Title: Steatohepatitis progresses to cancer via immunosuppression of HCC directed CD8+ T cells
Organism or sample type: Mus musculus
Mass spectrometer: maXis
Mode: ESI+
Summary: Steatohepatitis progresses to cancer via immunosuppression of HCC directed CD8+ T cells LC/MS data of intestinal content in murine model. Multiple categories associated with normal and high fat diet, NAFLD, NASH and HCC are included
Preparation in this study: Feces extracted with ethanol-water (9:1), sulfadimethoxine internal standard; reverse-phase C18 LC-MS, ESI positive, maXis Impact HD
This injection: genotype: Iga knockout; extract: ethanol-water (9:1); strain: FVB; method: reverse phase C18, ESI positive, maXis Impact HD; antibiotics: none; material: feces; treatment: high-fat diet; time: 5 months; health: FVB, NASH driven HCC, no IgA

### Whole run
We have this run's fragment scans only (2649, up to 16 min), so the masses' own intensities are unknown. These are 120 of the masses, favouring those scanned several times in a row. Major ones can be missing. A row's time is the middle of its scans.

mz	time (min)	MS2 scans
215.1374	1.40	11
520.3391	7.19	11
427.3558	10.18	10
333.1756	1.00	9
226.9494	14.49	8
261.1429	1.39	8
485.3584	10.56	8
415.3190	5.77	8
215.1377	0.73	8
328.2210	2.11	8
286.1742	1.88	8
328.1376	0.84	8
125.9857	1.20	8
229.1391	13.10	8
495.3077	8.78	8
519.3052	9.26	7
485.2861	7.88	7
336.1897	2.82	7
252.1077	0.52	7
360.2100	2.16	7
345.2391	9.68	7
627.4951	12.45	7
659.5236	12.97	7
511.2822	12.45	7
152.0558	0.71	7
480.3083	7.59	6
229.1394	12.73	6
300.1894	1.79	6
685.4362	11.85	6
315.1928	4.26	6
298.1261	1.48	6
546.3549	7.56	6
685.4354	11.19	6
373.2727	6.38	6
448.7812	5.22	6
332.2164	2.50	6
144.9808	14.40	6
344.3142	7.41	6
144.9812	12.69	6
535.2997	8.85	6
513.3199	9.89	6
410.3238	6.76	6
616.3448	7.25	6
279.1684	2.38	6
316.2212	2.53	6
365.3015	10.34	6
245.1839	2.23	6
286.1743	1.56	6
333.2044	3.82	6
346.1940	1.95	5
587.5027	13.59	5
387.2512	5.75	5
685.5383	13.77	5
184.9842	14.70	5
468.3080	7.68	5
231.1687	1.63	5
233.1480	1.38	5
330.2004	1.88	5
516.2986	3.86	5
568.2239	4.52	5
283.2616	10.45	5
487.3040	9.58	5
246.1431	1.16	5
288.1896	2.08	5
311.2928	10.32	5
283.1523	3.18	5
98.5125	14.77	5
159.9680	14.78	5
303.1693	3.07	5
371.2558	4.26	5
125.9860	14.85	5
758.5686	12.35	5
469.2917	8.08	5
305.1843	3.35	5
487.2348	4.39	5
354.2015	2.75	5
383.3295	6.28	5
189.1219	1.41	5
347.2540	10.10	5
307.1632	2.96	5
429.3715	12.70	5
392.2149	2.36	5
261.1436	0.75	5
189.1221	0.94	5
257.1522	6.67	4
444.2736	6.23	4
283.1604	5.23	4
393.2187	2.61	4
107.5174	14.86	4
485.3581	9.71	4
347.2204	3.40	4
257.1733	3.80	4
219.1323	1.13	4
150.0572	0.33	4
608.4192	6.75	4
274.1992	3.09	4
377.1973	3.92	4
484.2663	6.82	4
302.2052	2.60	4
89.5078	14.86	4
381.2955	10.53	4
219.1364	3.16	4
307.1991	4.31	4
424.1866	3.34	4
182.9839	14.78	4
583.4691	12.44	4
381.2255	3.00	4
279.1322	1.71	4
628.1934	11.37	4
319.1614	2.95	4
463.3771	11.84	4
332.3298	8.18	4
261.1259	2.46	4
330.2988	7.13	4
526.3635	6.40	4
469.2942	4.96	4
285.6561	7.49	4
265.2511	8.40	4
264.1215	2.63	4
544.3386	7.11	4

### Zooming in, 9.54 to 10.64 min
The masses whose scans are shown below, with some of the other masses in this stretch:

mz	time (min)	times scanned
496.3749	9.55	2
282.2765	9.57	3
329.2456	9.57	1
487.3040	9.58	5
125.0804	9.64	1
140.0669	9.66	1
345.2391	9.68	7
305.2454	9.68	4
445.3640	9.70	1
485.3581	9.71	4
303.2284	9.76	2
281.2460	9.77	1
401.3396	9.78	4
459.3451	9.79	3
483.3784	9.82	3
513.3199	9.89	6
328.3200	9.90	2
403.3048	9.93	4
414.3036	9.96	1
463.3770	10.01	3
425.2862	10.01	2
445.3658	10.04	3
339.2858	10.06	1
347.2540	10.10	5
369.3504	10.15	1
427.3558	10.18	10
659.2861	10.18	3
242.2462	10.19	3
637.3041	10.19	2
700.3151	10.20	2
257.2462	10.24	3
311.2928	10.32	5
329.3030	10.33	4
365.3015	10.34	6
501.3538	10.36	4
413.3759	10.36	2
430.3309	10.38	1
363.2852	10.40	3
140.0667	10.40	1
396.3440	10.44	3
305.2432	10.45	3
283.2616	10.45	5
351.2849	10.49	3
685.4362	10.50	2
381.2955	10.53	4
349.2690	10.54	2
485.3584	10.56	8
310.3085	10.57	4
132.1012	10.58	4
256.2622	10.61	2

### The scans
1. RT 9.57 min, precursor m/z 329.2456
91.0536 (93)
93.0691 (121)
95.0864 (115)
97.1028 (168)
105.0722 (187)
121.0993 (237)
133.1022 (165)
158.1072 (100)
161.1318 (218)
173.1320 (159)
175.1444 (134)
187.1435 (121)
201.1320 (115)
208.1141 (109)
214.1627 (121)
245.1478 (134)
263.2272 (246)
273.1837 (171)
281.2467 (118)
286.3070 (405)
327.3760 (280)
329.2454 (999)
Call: Tentative composition C22H33O2+.

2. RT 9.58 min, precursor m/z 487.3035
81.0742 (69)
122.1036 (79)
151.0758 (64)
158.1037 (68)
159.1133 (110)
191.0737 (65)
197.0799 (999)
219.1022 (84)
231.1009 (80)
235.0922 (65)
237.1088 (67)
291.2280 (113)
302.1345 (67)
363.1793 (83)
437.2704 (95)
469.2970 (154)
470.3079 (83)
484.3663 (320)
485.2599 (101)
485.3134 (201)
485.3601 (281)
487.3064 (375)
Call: Tentative composition C29H43O6+. Confidence 0.74.
Ranked candidates for C29H42O6 [M+H]+:
Kendomycin, CC1=CC(C)CCC2OC(C3=C(O)C(=O)C(C)=C4OC(O)(C=C43)C(C)CC(C)C1)C(C)C(O)C2C (0.14)
something else (0.86)
Fragment ions:
151.0758 C9H11O2+
197.0799 C10H13O4+
219.1022 C13H15O3+
231.1009 C14H15O3+
237.1088 C13H17O4+
291.2280 C19H31O2+
363.1793 C20H27O6+
437.2704 C28H37O4+
469.2970 C29H41O5+ loss of H2O
487.3064 precursor

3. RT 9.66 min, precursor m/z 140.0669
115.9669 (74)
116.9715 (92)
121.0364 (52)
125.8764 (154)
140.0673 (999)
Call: Tentative composition C5H11NNaO2+. This ion alone may not settle the call.

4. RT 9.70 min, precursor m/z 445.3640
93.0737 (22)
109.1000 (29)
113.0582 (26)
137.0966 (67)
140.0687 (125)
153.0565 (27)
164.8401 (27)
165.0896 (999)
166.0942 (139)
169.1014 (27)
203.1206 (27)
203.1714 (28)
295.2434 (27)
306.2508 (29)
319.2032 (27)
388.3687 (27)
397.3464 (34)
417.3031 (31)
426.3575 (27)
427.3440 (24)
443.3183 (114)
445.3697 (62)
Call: Ion C29H49O3+, likely [M+H]+ of C29H48O3; structure open. Confidence 0.85. Likely class: Prenol lipids. A better scan would help confirm this.
Ranked candidates for C29H48O3 [M+H]+:
Cc1c(C)c2c(c(C)c1O)CCC(C)(CCCC(C)CCCC(C)CCCC(C)C=O)O2 (in silico) (0.08)
Cc1c(C)c2c(c(C)c1O)CCC(C)(CCCC(C)CCCC(C)CCCC1(C)CO1)O2 (in silico) (0.04)
Cc1c(C)c2c(c(C)c1O)CC(=O)C(C)(CCCC(C)CCCC(C)CCCC(C)C)O2 (0.03)
something else (0.85)
Fragment ions:
137.0966 C9H13O+
165.0896 C10H13O2+
445.3697 precursor

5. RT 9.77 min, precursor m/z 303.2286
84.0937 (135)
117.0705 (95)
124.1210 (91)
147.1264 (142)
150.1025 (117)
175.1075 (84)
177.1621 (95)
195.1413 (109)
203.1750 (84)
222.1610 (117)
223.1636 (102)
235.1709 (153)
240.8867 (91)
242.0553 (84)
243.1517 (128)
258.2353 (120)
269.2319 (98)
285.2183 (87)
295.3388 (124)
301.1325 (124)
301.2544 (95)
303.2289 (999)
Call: Ion formula C18H32NaO2+; adduct and structure open. This ion alone may not settle the call.

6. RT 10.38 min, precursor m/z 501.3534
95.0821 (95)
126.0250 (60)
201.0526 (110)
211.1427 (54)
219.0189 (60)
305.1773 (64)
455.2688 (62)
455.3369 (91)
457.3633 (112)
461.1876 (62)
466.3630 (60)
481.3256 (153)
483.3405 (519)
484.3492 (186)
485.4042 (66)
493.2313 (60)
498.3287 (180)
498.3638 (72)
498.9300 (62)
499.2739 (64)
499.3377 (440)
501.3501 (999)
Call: Tentative composition C31H49O5+. A better scan would help confirm this.

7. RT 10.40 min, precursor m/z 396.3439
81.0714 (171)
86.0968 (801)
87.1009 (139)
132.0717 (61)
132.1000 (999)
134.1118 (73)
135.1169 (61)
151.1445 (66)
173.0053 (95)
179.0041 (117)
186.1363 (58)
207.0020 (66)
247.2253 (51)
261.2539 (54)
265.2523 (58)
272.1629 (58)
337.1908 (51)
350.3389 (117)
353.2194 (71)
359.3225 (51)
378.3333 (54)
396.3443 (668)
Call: Tentatively the lipid FA 18:1 amide of leucine (C24H45NO3, [M+H]+). Confidence 0.58.
Fragment ions:
81.0714 C6H9+
86.0968 C5H12N+
132.1000 C6H14NO2+
135.1169 C10H15+
247.2253 C14H31O3+
261.2539 C19H33+
265.2523 C18H33O+
350.3389 C23H44NO+ loss of CH2O2
378.3333 C24H44NO2+ loss of H2O
396.3443 precursor

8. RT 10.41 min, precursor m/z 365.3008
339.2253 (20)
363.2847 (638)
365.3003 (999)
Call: Ion C21H42NaO3+, likely [M+Na]+ of C21H42O3; structure open.

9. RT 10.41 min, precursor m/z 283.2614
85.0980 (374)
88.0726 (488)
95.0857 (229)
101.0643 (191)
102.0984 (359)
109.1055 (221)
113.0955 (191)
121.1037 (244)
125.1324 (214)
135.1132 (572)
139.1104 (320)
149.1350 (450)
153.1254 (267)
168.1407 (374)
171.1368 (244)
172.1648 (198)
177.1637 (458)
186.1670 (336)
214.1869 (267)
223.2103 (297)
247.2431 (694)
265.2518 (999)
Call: Ion formula C18H35O2+; adduct and structure open. Much of the strong signal is not assigned to this ion.

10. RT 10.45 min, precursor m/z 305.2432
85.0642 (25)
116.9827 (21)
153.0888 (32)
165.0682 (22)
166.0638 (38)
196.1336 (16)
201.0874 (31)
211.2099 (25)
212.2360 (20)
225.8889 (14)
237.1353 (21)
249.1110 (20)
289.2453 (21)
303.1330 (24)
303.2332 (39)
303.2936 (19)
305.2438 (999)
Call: Tentative composition C20H33O2+. A better scan would help confirm this.

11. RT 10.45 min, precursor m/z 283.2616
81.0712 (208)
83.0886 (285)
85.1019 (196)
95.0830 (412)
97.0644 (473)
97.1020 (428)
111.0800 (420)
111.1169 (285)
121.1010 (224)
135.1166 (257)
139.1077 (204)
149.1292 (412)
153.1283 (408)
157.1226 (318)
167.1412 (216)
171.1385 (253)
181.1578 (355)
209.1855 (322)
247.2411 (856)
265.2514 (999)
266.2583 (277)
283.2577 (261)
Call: Likely the lipid FA 18:1 (C18H34O2, [M+H]+). Confidence 0.86.
Fragment ions:
81.0712 C6H9+
85.1019 C6H13+
97.0644 C6H9O+
97.1020 C7H13+
111.0800 C7H11O+
111.1169 C8H15+
121.1010 C9H13+
135.1166 C10H15+
153.1283 C10H17O+
157.1226 C9H17O2+
167.1412 C11H19O+
171.1385 C10H19O2+
181.1578 C12H21O+
247.2411 C18H31+ loss of 2 H2O
265.2514 C18H33O+ loss of H2O

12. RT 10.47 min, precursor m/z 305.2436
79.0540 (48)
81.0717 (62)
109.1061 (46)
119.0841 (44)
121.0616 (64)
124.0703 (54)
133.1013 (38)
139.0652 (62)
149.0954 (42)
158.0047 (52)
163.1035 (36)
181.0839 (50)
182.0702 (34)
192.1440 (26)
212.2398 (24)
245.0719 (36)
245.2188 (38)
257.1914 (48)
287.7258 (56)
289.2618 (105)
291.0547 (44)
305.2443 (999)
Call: Appears at about the same time as scan 11, and the two masses fit one molecule, C18H34O2, as [M+H]+ there and [M+Na]+ here. From this scan alone: Tentative composition C20H33O2+. A better scan would help confirm this.

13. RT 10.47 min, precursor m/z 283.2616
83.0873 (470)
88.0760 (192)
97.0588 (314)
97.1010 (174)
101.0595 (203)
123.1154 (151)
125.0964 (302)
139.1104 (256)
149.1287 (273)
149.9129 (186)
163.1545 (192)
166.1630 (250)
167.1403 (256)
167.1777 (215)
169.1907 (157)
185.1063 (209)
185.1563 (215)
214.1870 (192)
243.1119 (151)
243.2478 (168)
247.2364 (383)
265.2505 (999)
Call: Ion formula C18H35O2+; adduct and structure open. Much of the strong signal is not assigned to this ion.

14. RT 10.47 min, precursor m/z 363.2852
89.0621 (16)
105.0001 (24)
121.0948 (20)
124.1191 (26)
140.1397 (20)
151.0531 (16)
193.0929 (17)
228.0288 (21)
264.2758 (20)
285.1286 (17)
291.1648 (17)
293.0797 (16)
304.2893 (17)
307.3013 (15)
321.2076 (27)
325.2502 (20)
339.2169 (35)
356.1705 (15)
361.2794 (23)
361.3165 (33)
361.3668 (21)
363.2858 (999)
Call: Tentative composition C21H40NaO3+. This ion alone may not settle the call.

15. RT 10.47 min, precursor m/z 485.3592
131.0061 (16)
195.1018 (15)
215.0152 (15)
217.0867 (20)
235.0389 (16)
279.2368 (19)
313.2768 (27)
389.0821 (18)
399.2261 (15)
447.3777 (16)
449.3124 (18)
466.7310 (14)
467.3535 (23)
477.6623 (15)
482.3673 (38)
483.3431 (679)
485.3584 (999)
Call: Tentative composition C29H50NaO4+. This ion alone may not settle the call.

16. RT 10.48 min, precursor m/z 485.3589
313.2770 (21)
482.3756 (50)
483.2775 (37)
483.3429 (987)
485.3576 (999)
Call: Tentative composition C29H50NaO4+. This ion alone may not settle the call.

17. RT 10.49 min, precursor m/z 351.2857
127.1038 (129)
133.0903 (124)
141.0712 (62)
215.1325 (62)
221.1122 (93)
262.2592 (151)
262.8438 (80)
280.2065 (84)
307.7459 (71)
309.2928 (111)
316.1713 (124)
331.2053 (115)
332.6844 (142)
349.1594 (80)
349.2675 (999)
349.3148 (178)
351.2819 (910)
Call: Ion formula C20H40NaO3+; adduct and structure open. This ion alone may not settle the call. Much of the strong signal is not assigned to this ion.

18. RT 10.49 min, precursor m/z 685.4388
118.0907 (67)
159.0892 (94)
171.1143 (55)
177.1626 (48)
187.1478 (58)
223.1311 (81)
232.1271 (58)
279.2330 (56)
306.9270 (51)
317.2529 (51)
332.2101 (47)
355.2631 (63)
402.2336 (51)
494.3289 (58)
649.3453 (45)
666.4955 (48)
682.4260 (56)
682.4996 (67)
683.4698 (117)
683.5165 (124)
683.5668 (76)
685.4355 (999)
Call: Tentative composition C42H63NaO4P+. This ion alone may not settle the call.

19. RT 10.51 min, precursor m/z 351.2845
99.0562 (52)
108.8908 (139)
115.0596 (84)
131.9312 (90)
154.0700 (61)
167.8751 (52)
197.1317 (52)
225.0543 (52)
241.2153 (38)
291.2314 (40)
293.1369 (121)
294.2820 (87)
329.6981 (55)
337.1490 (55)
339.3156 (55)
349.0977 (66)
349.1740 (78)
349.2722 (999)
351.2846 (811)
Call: Ion formula C20H40NaO3+; adduct and structure open. This ion alone may not settle the call.

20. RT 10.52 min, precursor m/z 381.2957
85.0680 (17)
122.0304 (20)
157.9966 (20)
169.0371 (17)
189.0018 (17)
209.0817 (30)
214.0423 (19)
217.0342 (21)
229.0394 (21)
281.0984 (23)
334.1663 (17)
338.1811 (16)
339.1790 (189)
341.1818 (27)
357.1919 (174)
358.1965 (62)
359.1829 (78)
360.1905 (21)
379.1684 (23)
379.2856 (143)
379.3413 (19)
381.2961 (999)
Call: Tentative composition C21H42NaO4+. A better scan would help confirm this.

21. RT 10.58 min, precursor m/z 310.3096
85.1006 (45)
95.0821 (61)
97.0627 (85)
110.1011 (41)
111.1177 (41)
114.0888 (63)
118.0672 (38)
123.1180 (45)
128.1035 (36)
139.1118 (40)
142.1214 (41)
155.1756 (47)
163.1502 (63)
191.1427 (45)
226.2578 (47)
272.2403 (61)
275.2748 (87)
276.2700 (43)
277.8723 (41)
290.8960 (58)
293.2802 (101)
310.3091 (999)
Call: Tentative composition C20H40NO+.

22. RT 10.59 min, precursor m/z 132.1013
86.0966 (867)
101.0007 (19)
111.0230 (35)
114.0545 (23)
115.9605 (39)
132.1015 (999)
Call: Tentatively Leucine, CC(C)CC(N)C(=O)O or a related isomer (C6H13NO2, [M+H]+). Confidence 0.63.
Fragment ions:
86.0966 C5H12N+ loss of CH2O2
132.1015 precursor

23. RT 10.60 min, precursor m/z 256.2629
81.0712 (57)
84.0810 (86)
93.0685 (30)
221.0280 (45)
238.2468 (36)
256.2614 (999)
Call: Ion C16H34NO+, likely [M+H]+ of C16H33NO; structure open. Confidence 0.84.
Ranked candidates for C16H33NO [M+H]+:
12-pyrrolidin-1-yldodecan-1-ol, OCCCCCCCCCCCCN1CCCC1 (0.10)
OCC1CCCCCCCCCCCCCNC1 (in silico) (0.07)
something else (0.83)
Fragment ions:
81.0712 C6H9+
84.0810 C5H10N+
93.0685 C7H9+
256.2614 precursor

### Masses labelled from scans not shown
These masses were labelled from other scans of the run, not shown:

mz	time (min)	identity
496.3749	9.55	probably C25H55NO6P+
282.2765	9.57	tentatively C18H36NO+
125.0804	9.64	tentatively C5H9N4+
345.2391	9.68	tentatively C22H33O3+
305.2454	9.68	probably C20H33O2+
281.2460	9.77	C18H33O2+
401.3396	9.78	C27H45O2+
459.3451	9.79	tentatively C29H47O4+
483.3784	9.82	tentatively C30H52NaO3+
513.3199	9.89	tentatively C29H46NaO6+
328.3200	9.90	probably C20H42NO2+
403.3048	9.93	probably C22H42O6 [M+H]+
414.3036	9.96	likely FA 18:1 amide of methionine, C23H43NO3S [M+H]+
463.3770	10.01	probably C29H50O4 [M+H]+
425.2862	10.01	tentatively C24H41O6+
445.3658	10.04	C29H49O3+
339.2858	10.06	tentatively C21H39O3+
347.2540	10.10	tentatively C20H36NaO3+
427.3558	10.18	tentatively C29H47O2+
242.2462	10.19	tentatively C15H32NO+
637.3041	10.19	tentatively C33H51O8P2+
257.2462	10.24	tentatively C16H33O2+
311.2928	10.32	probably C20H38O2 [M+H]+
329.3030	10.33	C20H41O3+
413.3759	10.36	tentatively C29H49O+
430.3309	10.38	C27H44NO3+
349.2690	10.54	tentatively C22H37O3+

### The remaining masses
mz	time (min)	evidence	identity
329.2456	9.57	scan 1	tentatively C22H33O2+
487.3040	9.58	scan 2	tentatively C29H43O6+
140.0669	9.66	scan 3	tentatively C5H11NNaO2+
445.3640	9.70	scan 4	probably C29H48O3 [M+H]+
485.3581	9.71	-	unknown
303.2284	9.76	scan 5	probably C18H32NaO2+
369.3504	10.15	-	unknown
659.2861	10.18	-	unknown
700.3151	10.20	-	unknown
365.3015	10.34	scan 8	probably C21H42O3 [M+Na]+
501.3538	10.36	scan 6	tentatively C31H49O5+
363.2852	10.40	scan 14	tentatively C21H40NaO3+
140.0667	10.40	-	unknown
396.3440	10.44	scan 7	tentatively FA 18:1 amide of leucine, C24H45NO3 [M+H]+
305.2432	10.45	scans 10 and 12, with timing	tentatively C20H33O2+, though it may just be [M+Na]+ of the molecule that gives 283.2616 (likely FA 18:1)
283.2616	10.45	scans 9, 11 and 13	likely FA 18:1, C18H34O2 [M+H]+
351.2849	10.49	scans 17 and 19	probably C20H40NaO3+ (the spectrum may be mixed)
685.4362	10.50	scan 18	tentatively C42H63NaO4P+
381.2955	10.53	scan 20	tentatively C21H42NaO4+
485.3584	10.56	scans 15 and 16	tentatively C29H50NaO4+
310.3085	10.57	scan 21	tentatively C20H40NO+
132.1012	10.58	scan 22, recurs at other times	tentatively Leucine or an isomer, C6H13NO2 [M+H]+ (perhaps background, or a peak's tail)
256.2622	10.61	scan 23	probably C16H33NO [M+H]+